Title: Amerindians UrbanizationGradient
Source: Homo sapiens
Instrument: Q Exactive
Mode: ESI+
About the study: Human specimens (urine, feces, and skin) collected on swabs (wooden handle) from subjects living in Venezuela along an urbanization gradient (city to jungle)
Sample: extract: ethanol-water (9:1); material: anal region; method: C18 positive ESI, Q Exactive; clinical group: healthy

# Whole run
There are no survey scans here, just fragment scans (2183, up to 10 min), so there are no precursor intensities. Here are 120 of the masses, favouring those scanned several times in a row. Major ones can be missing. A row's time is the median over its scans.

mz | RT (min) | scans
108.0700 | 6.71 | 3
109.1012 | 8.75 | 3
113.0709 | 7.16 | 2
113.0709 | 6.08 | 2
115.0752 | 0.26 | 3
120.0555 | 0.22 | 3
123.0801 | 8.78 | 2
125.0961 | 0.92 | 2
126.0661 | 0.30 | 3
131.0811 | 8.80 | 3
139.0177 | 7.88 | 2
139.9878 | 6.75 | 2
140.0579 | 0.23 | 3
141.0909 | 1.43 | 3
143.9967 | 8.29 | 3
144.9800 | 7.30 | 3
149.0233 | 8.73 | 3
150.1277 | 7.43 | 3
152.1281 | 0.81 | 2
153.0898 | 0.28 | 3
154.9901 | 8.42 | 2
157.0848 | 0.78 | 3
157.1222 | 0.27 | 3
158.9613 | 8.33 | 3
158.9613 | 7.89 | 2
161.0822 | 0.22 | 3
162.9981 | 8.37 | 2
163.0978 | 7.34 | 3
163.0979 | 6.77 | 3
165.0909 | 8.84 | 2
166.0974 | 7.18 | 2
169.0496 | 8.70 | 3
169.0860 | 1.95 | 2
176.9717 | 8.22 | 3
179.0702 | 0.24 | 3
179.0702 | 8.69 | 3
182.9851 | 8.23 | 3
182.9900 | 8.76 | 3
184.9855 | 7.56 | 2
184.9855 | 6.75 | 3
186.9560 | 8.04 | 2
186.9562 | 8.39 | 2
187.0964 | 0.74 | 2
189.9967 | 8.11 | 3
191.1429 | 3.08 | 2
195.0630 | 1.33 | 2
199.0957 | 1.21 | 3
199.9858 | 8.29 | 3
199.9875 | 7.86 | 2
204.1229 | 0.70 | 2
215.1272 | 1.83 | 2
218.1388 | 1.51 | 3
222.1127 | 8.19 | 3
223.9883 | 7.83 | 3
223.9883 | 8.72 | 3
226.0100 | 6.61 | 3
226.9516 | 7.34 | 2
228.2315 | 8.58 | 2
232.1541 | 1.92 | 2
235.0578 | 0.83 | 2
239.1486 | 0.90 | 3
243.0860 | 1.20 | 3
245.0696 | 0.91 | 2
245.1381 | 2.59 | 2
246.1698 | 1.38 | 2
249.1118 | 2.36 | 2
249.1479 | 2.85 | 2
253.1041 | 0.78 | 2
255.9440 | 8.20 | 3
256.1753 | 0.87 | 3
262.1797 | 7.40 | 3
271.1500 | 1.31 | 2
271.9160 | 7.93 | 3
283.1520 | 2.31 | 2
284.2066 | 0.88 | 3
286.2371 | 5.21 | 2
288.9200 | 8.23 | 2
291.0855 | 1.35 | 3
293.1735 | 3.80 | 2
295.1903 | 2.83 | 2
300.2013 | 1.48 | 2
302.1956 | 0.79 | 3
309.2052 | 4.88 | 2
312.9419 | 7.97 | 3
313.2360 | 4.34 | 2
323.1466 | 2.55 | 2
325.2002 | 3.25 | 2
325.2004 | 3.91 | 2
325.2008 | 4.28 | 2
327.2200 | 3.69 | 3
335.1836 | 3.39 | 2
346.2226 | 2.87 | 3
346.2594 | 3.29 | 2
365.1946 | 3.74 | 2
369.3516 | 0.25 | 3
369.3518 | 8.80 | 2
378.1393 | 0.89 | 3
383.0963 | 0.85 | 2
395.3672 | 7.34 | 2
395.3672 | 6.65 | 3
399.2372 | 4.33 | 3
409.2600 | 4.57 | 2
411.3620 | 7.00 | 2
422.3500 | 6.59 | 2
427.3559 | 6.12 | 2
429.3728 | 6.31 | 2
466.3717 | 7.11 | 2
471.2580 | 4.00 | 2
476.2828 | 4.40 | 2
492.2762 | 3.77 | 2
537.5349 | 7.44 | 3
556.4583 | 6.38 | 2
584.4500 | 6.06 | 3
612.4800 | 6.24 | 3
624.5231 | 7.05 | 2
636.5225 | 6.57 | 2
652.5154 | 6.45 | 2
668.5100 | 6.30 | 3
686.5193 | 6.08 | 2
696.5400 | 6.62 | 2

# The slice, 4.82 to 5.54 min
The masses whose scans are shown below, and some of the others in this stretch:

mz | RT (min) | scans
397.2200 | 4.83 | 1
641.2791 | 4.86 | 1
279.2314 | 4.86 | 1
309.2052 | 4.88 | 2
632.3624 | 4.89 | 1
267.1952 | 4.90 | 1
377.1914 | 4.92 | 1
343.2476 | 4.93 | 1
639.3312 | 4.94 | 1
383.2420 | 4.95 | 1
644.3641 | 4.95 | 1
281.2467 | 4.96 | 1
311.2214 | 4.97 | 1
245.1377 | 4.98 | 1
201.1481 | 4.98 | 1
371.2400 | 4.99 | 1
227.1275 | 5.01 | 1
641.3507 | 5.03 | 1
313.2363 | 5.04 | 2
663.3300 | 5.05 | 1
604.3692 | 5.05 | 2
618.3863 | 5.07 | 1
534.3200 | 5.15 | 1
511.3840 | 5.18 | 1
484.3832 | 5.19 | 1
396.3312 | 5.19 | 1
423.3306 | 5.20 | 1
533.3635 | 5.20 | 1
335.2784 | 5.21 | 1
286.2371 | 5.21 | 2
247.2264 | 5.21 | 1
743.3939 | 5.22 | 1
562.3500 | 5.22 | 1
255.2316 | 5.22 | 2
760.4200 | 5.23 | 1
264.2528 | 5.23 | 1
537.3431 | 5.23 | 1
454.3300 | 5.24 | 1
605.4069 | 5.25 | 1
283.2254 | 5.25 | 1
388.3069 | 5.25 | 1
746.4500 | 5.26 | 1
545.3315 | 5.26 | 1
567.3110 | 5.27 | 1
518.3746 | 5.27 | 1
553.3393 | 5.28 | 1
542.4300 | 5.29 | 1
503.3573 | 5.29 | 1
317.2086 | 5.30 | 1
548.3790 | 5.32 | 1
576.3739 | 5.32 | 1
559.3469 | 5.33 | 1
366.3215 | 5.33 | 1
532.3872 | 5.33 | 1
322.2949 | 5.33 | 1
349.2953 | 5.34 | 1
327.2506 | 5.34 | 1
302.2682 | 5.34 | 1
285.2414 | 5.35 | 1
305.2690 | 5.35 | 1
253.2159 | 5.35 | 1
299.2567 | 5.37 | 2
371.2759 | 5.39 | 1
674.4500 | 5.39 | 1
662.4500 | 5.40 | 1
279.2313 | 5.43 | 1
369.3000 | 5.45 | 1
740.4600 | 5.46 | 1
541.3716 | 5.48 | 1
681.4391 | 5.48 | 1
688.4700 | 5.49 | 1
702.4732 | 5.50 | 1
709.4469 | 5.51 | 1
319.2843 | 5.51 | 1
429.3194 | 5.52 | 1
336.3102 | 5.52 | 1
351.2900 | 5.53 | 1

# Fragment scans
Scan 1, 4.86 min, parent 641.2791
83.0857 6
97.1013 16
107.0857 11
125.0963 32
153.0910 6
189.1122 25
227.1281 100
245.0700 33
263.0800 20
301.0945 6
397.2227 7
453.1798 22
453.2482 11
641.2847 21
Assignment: By mass alone: 107.0857 C8H11+, 97.1013 C7H13+, 83.0857 C6H11+. No confident formula. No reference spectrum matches.

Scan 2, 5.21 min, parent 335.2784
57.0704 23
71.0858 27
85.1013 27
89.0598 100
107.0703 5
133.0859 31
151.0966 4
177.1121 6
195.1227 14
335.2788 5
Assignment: Tentatively 2-[2-[2-(2-decoxyethoxy)ethoxy]ethoxy]ethanol, CCCCCCCCCCOCCOCCOCCOCCO or a related isomer (C18H38O5, [M+H]+). (p = 0.70).
Peak assignments:
- m/z 57.0704 C4H9+
- m/z 71.0858 C5H11+
- m/z 85.1013 C6H13+
- m/z 107.0703 C4H11O3+
- m/z 151.0966 C6H15O4+ loss of C12H24O
- m/z 195.1227 C8H19O5+ loss of C10H20
- m/z 335.2788 C18H39O5+ precursor

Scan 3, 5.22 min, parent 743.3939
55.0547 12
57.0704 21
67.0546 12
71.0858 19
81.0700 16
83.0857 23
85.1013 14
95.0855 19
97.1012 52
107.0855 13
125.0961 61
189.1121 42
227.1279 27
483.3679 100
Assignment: Tentatively the lipid PI 25:1;O2 (C34H63O15P, [M+H]+). (p = 0.65).
Peak assignments:
- m/z 55.0547 C4H7+
- m/z 57.0704 C4H9+
- m/z 67.0546 C5H7+
- m/z 71.0858 C5H11+
- m/z 81.0700 C6H9+
- m/z 83.0857 C6H11+
- m/z 85.1013 C6H13+
- m/z 95.0855 C7H11+
- m/z 97.1012 C7H13+
- m/z 107.0855 C8H11+
- m/z 189.1121 C9H17O4+
- m/z 227.1279 C12H19O4+
- m/z 483.3679 C28H51O6+

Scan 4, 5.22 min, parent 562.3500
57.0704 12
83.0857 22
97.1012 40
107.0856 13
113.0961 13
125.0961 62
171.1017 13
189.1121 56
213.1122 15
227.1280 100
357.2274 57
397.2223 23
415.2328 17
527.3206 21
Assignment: By mass alone: 107.0856 C8H11+, 97.1012 C7H13+, 83.0857 C6H11+, 57.0704 C4H9+. Ranked ion formulas (unconfirmed): C30H48N3O7+ 0.17. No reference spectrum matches.

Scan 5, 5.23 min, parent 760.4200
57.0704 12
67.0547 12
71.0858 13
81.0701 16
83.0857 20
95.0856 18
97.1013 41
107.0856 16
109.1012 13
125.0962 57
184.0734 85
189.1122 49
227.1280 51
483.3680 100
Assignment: Elutes with scan 3, and the two masses fit one molecule, C34H63O15P, as [M+H]+ there and [M+NH4]+ here. From this scan alone: By mass alone: 109.1012 C8H13+, 107.0856 C8H11+, 97.1013 C7H13+, 95.0856 C7H11+, 83.0857 C6H11+, 81.0701 C6H9+, 71.0858 C5H11+, 67.0547 C5H7+, 57.0704 C4H9+. No confident formula. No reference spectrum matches.

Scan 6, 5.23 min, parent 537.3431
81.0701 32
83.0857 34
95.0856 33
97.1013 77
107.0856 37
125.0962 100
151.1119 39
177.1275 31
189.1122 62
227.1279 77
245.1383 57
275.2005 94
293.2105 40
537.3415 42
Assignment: Ranked ion formulas (unconfirmed): C30H49O8+ 0.88. If right, neutral C30H48O8, [M+H]+. Assuming C30H49O8+: fragment formulas: 293.2105 C18H29O3+, 275.2005 C18H27O2+, 245.1383 C12H21O5+, 227.1279 C12H19O4+, 189.1122 C9H17O4+, 177.1275 C12H17O+, 151.1119 C10H15O+, 107.0856 C8H11+, 97.1013 C7H13+, 95.0856 C7H11+, 83.0857 C6H11+, 81.0701 C6H9+. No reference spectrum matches.

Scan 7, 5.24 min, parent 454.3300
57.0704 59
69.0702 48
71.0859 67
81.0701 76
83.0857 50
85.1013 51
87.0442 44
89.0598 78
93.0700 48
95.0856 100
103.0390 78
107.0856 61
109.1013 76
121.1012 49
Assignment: Ion formula probably C29H44NO3+. Another ion of the same compound would help confirm this. (p = 0.65).
Peak assignments:
- m/z 57.0704 C4H9+
- m/z 69.0702 C5H9+
- m/z 71.0859 C5H11+
- m/z 81.0701 C6H9+
- m/z 83.0857 C6H11+
- m/z 85.1013 C6H13+
- m/z 87.0442 C4H7O2+
- m/z 93.0700 C7H9+
- m/z 95.0856 C7H11+
- m/z 103.0390 C4H7O3+
- m/z 107.0856 C8H11+
- m/z 109.1013 C8H13+

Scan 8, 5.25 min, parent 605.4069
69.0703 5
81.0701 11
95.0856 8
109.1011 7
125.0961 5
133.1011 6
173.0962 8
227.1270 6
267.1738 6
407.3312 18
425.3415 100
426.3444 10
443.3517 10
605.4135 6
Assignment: Ion formula probably C35H57O8+. (p = 0.56).
Peak assignments:
- m/z 69.0703 C5H9+
- m/z 81.0701 C6H9+
- m/z 95.0856 C7H11+
- m/z 109.1011 C8H13+
- m/z 173.0962 C12H13O+
- m/z 227.1270 C12H19O4+
- m/z 267.1738 C19H23O+
- m/z 407.3312 C29H43O+ loss of C6H14O7
- m/z 425.3415 C29H45O2+ loss of C6H12O6
- m/z 443.3517 C29H47O3+ loss of C6H10O5

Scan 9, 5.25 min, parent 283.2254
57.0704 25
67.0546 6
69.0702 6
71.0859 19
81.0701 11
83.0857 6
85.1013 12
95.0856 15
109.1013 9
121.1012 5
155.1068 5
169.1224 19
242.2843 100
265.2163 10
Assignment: Composition C17H31O3+; not identified further. This scan alone may not settle the call. (p = 0.91).
Peak assignments:
- m/z 57.0704 C4H9+
- m/z 67.0546 C5H7+
- m/z 69.0702 C5H9+
- m/z 71.0859 C5H11+
- m/z 81.0701 C6H9+
- m/z 83.0857 C6H11+
- m/z 85.1013 C6H13+ loss of C11H18O3
- m/z 95.0856 C7H11+ loss of C10H20O3
- m/z 109.1013 C8H13+ loss of C9H18O3
- m/z 155.1068 C9H15O2+ loss of C8H16O
- m/z 169.1224 C10H17O2+ loss of C7H14O
- m/z 265.2163 C17H29O2+ loss of H2O

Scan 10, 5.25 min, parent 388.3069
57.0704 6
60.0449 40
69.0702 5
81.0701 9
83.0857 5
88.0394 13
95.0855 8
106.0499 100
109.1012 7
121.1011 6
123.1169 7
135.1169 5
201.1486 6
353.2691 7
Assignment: Ion formula probably C21H42NO5+. (p = 0.65).
Peak assignments:
- m/z 57.0704 C4H9+
- m/z 60.0449 C2H6NO+
- m/z 69.0702 C5H9+
- m/z 81.0701 C6H9+
- m/z 83.0857 C6H11+
- m/z 88.0394 C3H6NO2+
- m/z 95.0855 C7H11+
- m/z 106.0499 C3H8NO3+
- m/z 109.1012 C8H13+
- m/z 123.1169 C9H15+
- m/z 135.1169 C10H15+
- m/z 201.1486 C11H21O3+ loss of C10H21NO2
- m/z 353.2691 C21H37O4+ loss of H2O + NH3

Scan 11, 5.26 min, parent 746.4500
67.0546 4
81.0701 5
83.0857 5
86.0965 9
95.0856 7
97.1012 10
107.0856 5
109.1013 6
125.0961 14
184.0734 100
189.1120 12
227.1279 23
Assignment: By mass alone: 109.1013 C8H13+, 107.0856 C8H11+, 97.1012 C7H13+, 95.0856 C7H11+, 86.0965 C5H12N+, 81.0701 C6H9+. No confident formula. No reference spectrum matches.

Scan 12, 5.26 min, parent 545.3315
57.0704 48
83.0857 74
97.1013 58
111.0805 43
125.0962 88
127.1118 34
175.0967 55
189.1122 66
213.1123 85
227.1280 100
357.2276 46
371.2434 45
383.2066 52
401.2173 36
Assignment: Ion formula probably C28H49O10+.
Peak assignments:
- m/z 57.0704 C4H9+
- m/z 83.0857 C6H11+
- m/z 97.1013 C7H13+
- m/z 111.0805 C7H11O+
- m/z 127.1118 C8H15O+
- m/z 175.0967 C8H15O4+
- m/z 189.1122 C9H17O4+
- m/z 213.1123 C11H17O4+
- m/z 227.1280 C12H19O4+
- m/z 357.2276 C19H33O6+ loss of C9H16O4
- m/z 371.2434 C20H35O6+ loss of C8H14O4
- m/z 383.2066 C20H31O7+ loss of C8H18O3
- m/z 401.2173 C20H33O8+ loss of C8H16O2

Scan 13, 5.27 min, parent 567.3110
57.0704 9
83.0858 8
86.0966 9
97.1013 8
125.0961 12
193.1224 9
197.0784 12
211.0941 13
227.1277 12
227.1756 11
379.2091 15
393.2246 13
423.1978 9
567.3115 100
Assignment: By mass alone: 97.1013 C7H13+, 86.0966 C5H12N+, 83.0858 C6H11+, 57.0704 C4H9+. No confident formula. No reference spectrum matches.

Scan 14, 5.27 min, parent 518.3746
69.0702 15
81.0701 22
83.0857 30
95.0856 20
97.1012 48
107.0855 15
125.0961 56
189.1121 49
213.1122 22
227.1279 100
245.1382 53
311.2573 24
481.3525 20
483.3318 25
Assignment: By mass alone: 107.0855 C8H11+, 97.1012 C7H13+, 95.0856 C7H11+, 83.0857 C6H11+, 81.0701 C6H9+, 69.0702 C5H9+. No confident formula. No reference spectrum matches.

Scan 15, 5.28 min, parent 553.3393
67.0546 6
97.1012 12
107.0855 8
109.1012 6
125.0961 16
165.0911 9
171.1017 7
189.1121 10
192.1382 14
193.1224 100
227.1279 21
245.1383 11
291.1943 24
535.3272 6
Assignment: Ranked ion formulas (unconfirmed): C30H49O9+ 0.57; C31H45N4O5+ 0.15; C29H50N2O6P+ 0.10. Assuming C30H49O9+: fragments: 535.3272 C30H47O8+, 291.1943 C18H27O3+, 245.1383 C12H21O5+, 227.1279 C12H19O4+, 193.1224 C12H17O2+, 189.1121 C9H17O4+, 171.1017 C9H15O3+, 165.0911 C10H13O2+, 109.1012 C8H13+, 107.0855 C8H11+, 97.1012 C7H13+, 67.0546 C5H7+. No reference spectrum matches.

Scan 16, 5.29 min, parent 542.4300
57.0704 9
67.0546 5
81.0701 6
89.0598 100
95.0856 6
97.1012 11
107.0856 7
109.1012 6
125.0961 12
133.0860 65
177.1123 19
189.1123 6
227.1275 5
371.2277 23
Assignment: Tentatively CCCCCCCCCCCOCCOCCOCCOCCOCCOCCOCCOCCO or a related isomer (C27H56O9, [M+NH4]+). (p = 0.52). Class: Organooxygen compounds.
Candidates for C27H56O9 [M+NH4]+, with the chance of each:
- CCCCCCCCCCCOCCOCCOCCOCCOCCOCCOCCOCCO, p=42%
- none of these, p=58%
Peak assignments:
- m/z 57.0704 C4H9+
- m/z 67.0546 C5H7+
- m/z 81.0701 C6H9+
- m/z 89.0598 C4H9O2+
- m/z 95.0856 C7H11+
- m/z 97.1012 C7H13+
- m/z 107.0856 C8H11+
- m/z 109.1012 C8H13+
- m/z 177.1123 C8H17O4+
- m/z 189.1123 C9H17O4+
- m/z 227.1275 C12H19O4+
- m/z 371.2277 C16H35O9+ loss of C11H25N

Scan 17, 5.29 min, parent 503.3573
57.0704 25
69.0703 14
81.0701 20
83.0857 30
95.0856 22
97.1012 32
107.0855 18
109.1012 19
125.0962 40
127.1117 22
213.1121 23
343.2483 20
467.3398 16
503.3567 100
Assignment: Tentatively CCCCCCCCCCCOCCOCCOCCOCCOCCOCCOCCO or a related isomer (C25H52O8, [M+Na]+). Another ion of the same compound would help confirm this. (p = 0.50).
Peak assignments:
- m/z 57.0704 C4H9+
- m/z 69.0703 C5H9+
- m/z 81.0701 C6H9+
- m/z 83.0857 C6H11+
- m/z 95.0856 C7H11+
- m/z 97.1012 C7H13+
- m/z 107.0855 C8H11+
- m/z 109.1012 C8H13+
- m/z 127.1117 C8H15O+
- m/z 213.1121 C11H17O4+
- m/z 503.3567 C25H52NaO8+ precursor

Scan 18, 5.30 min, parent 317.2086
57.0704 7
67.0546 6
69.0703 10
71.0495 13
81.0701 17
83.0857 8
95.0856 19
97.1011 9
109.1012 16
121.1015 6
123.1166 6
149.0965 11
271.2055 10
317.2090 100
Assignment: Likely formula C18H30O3 ([M+Na]+, ion C18H30NaO3+). Another ion of the same compound would help confirm this. (p = 0.78).
Peak assignments:
- m/z 57.0704 C4H9+
- m/z 67.0546 C5H7+
- m/z 69.0703 C5H9+
- m/z 71.0495 C4H7O+
- m/z 81.0701 C6H9+
- m/z 83.0857 C6H11+
- m/z 95.0856 C7H11+
- m/z 97.1011 C7H13+
- m/z 109.1012 C8H13+
- m/z 123.1166 C9H15+ loss of C9H15NaO3
- m/z 149.0965 C10H13O+ loss of C8H17NaO2
- m/z 317.2090 C18H30NaO3+ precursor

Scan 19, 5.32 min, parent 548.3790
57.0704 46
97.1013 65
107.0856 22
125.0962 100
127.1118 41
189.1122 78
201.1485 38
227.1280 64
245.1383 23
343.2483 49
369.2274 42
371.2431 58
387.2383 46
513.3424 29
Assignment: Ion formula probably C28H54NO9+.
Peak assignments:
- m/z 57.0704 C4H9+
- m/z 97.1013 C7H13+
- m/z 107.0856 C8H11+
- m/z 127.1118 C8H15O+
- m/z 189.1122 C9H17O4+
- m/z 201.1485 C11H21O3+
- m/z 227.1280 C12H19O4+
- m/z 245.1383 C12H21O5+
- m/z 343.2483 C19H35O5+
- m/z 371.2431 C20H35O6+ loss of C8H19NO3
- m/z 387.2383 C20H35O7+ loss of C8H19NO2
- m/z 513.3424 C28H49O8+ loss of H2O + NH3

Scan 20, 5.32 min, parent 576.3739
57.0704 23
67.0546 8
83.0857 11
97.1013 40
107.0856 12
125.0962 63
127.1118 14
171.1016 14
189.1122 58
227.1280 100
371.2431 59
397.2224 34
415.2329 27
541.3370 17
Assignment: Ion formula probably C29H54NO10+.
Peak assignments:
- m/z 57.0704 C4H9+
- m/z 67.0546 C5H7+
- m/z 83.0857 C6H11+
- m/z 97.1013 C7H13+
- m/z 107.0856 C8H11+
- m/z 127.1118 C8H15O+
- m/z 171.1016 C9H15O3+
- m/z 189.1122 C9H17O4+
- m/z 227.1280 C12H19O4+
- m/z 371.2431 C20H35O6+
- m/z 415.2329 C21H35O8+ loss of C8H19NO2
- m/z 541.3370 C29H49O9+ loss of H2O + NH3

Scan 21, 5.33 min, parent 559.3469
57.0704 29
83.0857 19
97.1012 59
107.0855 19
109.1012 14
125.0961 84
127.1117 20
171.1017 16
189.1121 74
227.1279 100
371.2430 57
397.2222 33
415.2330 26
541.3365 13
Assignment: Ion formula probably C29H51O10+.
Peak assignments:
- m/z 57.0704 C4H9+
- m/z 83.0857 C6H11+
- m/z 97.1012 C7H13+
- m/z 107.0855 C8H11+
- m/z 109.1012 C8H13+
- m/z 127.1117 C8H15O+
- m/z 171.1017 C9H15O3+
- m/z 189.1121 C9H17O4+
- m/z 227.1279 C12H19O4+
- m/z 371.2430 C20H35O6+ loss of C9H16O4
- m/z 397.2222 C21H33O7+ loss of C8H18O3
- m/z 415.2330 C21H35O8+ loss of C8H16O2
- m/z 541.3365 C29H49O9+ loss of H2O

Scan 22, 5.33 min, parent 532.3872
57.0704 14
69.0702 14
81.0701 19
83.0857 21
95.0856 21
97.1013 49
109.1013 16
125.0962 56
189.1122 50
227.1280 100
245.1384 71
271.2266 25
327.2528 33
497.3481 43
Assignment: Ion formula probably C28H54NO8+.
Peak assignments:
- m/z 57.0704 C4H9+
- m/z 69.0702 C5H9+
- m/z 81.0701 C6H9+
- m/z 83.0857 C6H11+
- m/z 95.0856 C7H11+
- m/z 97.1013 C7H13+
- m/z 109.1013 C8H13+
- m/z 189.1122 C9H17O4+
- m/z 227.1280 C12H19O4+
- m/z 245.1384 C12H21O5+
- m/z 271.2266 C16H31O3+
- m/z 327.2528 C19H35O4+
- m/z 497.3481 C28H49O7+ loss of H2O + NH3

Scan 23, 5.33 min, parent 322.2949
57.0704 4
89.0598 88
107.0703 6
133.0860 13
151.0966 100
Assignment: [M+NH4]+ of C17H36O4; probably 2-[2-(2-undecoxyethoxy)ethoxy]ethanol, CCCCCCCCCCCOCCOCCOCCO or a near isomer. (p = 0.71).
Peak assignments:
- m/z 57.0704 C4H9+
- m/z 107.0703 C4H11O3+
- m/z 151.0966 C6H15O4+ loss of C11H25N

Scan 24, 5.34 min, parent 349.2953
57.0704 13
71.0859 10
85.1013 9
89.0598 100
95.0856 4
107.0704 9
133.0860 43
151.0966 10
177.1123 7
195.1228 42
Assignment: Tentatively 2-[2-[2-(2-undecoxyethoxy)ethoxy]ethoxy]ethanol, CCCCCCCCCCCOCCOCCOCCOCCO or a related isomer (C19H40O5, [M+H]+). (p = 0.54). Class: Organooxygen compounds.
Peak assignments:
- m/z 57.0704 C4H9+
- m/z 71.0859 C5H11+
- m/z 85.1013 C6H13+
- m/z 95.0856 C7H11+
- m/z 107.0704 C4H11O3+
- m/z 151.0966 C6H15O4+ loss of C13H26O
- m/z 195.1228 C8H19O5+ loss of C11H22

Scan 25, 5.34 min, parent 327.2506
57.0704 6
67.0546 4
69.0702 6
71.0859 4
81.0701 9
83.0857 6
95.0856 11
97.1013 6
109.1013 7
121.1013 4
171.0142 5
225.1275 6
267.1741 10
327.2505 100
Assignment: Comes out with scan 23, and together they fit one molecule, C17H36O4, as [M+NH4]+ there and [M+Na]+ here. Tentatively 2-[2-(2-undecoxyethoxy)ethoxy]ethanol, CCCCCCCCCCCOCCOCCOCCO or a related isomer (C17H36O4, [M+Na]+). Another ion of the same compound would help confirm this. (p = 0.65).
Peak assignments:
- m/z 57.0704 C4H9+
- m/z 67.0546 C5H7+
- m/z 69.0702 C5H9+
- m/z 71.0859 C5H11+
- m/z 81.0701 C6H9+
- m/z 83.0857 C6H11+
- m/z 95.0856 C7H11+
- m/z 97.1013 C7H13+
- m/z 109.1013 C8H13+
- m/z 327.2505 C17H36NaO4+ precursor

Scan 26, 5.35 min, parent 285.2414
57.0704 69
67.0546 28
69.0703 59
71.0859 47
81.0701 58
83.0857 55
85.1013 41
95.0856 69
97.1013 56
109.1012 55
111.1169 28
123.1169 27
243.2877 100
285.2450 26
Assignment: Composition C17H33O3+; not identified further. (p = 1.00).
Peak assignments:
- m/z 57.0704 C4H9+
- m/z 67.0546 C5H7+
- m/z 69.0703 C5H9+
- m/z 71.0859 C5H11+
- m/z 81.0701 C6H9+
- m/z 83.0857 C6H11+
- m/z 85.1013 C6H13+
- m/z 95.0856 C7H11+ loss of C10H22O3
- m/z 97.1013 C7H13+ loss of C10H20O3
- m/z 109.1012 C8H13+ loss of C9H20O3
- m/z 111.1169 C8H15+ loss of C9H18O3
- m/z 123.1169 C9H15+ loss of C8H18O3
- m/z 285.2450 C17H33O3+ precursor

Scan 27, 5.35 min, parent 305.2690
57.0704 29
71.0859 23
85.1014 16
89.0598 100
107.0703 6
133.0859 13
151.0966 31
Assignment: Elutes with scan 23, and together they fit one molecule, C17H36O4, as [M+NH4]+ there and [M+H]+ here. [M+H]+ of C17H36O4; probably 2-[2-(2-undecoxyethoxy)ethoxy]ethanol, CCCCCCCCCCCOCCOCCOCCO or a near isomer. (p = 0.70). Class: Organooxygen compounds.
Peak assignments:
- m/z 57.0704 C4H9+
- m/z 71.0859 C5H11+
- m/z 85.1014 C6H13+
- m/z 107.0703 C4H11O3+ loss of C13H26O
- m/z 151.0966 C6H15O4+ loss of C11H22

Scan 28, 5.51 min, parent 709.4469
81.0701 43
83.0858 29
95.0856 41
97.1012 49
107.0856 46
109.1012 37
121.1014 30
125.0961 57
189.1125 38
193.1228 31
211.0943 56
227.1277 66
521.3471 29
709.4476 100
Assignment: By mass alone: 109.1012 C8H13+, 107.0856 C8H11+, 97.1012 C7H13+, 95.0856 C7H11+, 83.0858 C6H11+, 81.0701 C6H9+. Ranked ion formulas (unconfirmed): C37H66NaO11+ 0.11. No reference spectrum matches.

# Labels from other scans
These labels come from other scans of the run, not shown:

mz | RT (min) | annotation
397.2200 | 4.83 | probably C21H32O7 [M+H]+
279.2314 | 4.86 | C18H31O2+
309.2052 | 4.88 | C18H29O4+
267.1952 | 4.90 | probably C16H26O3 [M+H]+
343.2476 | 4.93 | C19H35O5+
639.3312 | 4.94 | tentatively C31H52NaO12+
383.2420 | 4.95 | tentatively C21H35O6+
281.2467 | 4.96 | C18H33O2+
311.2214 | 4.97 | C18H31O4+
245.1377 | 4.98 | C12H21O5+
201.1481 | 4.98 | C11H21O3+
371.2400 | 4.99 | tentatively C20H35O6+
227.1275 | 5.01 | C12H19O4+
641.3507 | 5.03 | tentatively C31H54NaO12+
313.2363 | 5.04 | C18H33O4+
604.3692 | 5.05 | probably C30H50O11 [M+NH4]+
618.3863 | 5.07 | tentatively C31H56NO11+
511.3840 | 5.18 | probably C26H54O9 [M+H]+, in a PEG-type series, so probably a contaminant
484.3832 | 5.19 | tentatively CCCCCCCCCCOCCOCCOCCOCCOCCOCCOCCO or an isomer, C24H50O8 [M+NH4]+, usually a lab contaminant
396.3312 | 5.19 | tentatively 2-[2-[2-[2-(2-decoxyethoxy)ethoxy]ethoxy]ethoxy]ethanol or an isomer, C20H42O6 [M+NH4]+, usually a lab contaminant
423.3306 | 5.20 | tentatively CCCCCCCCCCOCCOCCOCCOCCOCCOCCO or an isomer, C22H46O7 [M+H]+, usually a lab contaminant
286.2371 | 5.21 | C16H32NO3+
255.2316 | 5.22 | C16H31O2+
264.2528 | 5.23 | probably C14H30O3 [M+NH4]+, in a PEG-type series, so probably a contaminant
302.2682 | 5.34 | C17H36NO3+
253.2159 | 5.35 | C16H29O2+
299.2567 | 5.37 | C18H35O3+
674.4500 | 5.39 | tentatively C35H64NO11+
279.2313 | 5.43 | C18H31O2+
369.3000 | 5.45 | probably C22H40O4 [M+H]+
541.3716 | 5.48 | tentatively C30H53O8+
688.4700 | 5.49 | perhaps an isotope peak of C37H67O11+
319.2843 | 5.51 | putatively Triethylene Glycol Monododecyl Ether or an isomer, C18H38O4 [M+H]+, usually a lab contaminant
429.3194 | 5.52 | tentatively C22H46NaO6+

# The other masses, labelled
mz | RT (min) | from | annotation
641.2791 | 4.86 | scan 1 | no label
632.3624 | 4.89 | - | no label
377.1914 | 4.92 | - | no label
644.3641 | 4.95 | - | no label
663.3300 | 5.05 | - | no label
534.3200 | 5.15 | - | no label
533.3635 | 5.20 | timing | probably [M+Na]+ of the molecule that gives 511.3840 (C26H54O9), in a PEG-type series, so probably a contaminant
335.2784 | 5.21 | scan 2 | tentatively 2-[2-[2-(2-decoxyethoxy)ethoxy]ethoxy]ethanol or an isomer, C18H38O5 [M+H]+, usually a lab contaminant
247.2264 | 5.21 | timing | probably [M+H]+ of the molecule that gives 264.2528 (C14H30O3), in a PEG-type series, so probably a contaminant
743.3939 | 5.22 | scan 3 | tentatively PI 25:1;O2, C34H63O15P [M+H]+
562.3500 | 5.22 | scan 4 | no label
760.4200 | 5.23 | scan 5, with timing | probably [M+NH4]+ of the molecule that gives 743.3939 (tentatively PI 25:1;O2)
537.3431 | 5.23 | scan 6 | no label
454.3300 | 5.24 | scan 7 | tentatively C29H44NO3+
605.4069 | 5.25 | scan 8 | tentatively C35H57O8+
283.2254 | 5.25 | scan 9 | probably C17H31O3+
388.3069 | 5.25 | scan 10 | tentatively C21H42NO5+
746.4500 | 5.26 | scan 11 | no label
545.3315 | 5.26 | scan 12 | tentatively C28H49O10+
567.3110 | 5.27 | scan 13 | no label
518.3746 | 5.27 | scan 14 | no label
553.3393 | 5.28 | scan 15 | no label
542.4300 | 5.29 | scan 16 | tentatively CCCCCCCCCCCOCCOCCOCCOCCOCCOCCOCCOCCO or an isomer, C27H56O9 [M+NH4]+, usually a lab contaminant
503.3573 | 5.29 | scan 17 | tentatively CCCCCCCCCCCOCCOCCOCCOCCOCCOCCOCCO or an isomer, C25H52O8 [M+Na]+, usually a lab contaminant
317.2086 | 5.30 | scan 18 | probably C18H30O3 [M+Na]+
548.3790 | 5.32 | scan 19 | tentatively C28H54NO9+
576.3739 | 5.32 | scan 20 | tentatively C29H54NO10+
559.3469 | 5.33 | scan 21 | tentatively C29H51O10+
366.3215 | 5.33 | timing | probably [M+NH4]+ of the molecule that gives 349.2953 (C19H40O5), usually a lab contaminant
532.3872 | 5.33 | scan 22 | tentatively C28H54NO8+
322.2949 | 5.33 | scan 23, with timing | probably [M+NH4]+ of the molecule that gives 305.2690 (likely 2-[2-(2-undecoxyethoxy)ethoxy]ethanol or an isomer), usually a lab contaminant
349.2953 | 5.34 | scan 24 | tentatively 2-[2-[2-(2-undecoxyethoxy)ethoxy]ethoxy]ethanol or an isomer, C19H40O5 [M+H]+, usually a lab contaminant
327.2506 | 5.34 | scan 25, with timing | probably [M+Na]+ of the molecule that gives 305.2690 (likely 2-[2-(2-undecoxyethoxy)ethoxy]ethanol or an isomer), usually a lab contaminant
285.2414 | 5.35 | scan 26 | C17H33O3+
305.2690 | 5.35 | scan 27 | likely 2-[2-(2-undecoxyethoxy)ethoxy]ethanol or an isomer, C17H36O4 [M+H]+, usually a lab contaminant
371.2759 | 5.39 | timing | probably [M+Na]+ of the molecule that gives 349.2953 (C19H40O5), usually a lab contaminant
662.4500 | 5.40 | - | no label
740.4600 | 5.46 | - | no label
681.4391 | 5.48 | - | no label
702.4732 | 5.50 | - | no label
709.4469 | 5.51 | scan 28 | no label
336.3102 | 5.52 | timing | probably [M+NH4]+ of the molecule that gives 319.2843 (putatively Triethylene Glycol Monododecyl Ether or an isomer), usually a lab contaminant
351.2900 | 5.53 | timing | probably [M+H-H2O]+ of the molecule that gives 369.3000 (C22H40O4)

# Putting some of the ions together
- At 5.18 min, 2 masses probably come from one molecule, C26H54O9, in a PEG-type series, so probably a contaminant: 511.3840 [M+H]+ and 533.3635 [M+Na]+.
- At 5.22 min, 2 masses probably come from one molecule, tentatively PI 25:1;O2 (C34H63O15P): 743.3939 [M+H]+ and 760.4200 [M+NH4]+.
- At 5.23 min, 2 masses probably come from one molecule, C14H30O3, in a PEG-type series, so probably a contaminant: 264.2528 [M+NH4]+ and 247.2264 [M+H]+.
- At 5.34 min, 3 masses probably come from one molecule, tentatively 2-[2-[2-(2-undecoxyethoxy)ethoxy]ethoxy]ethanol or an isomer (C19H40O5), usually a lab contaminant: 349.2953 [M+H]+, 371.2759 [M+Na]+ and 366.3215 [M+NH4]+.
- At 5.35 min, 3 masses probably come from one molecule, likely 2-[2-(2-undecoxyethoxy)ethoxy]ethanol or an isomer (C17H36O4), usually a lab contaminant: 305.2690 [M+H]+, 327.2506 [M+Na]+ and 322.2949 [M+NH4]+.
- At 5.45 min, 2 masses probably come from one molecule, C22H40O4: 369.3000 [M+H]+ and 351.2900 [M+H-H2O]+.
- At 5.51 min, 2 masses probably come from one molecule, putatively Triethylene Glycol Monododecyl Ether or an isomer (C18H38O4), usually a lab contaminant: 319.2843 [M+H]+ and 336.3102 [M+NH4]+.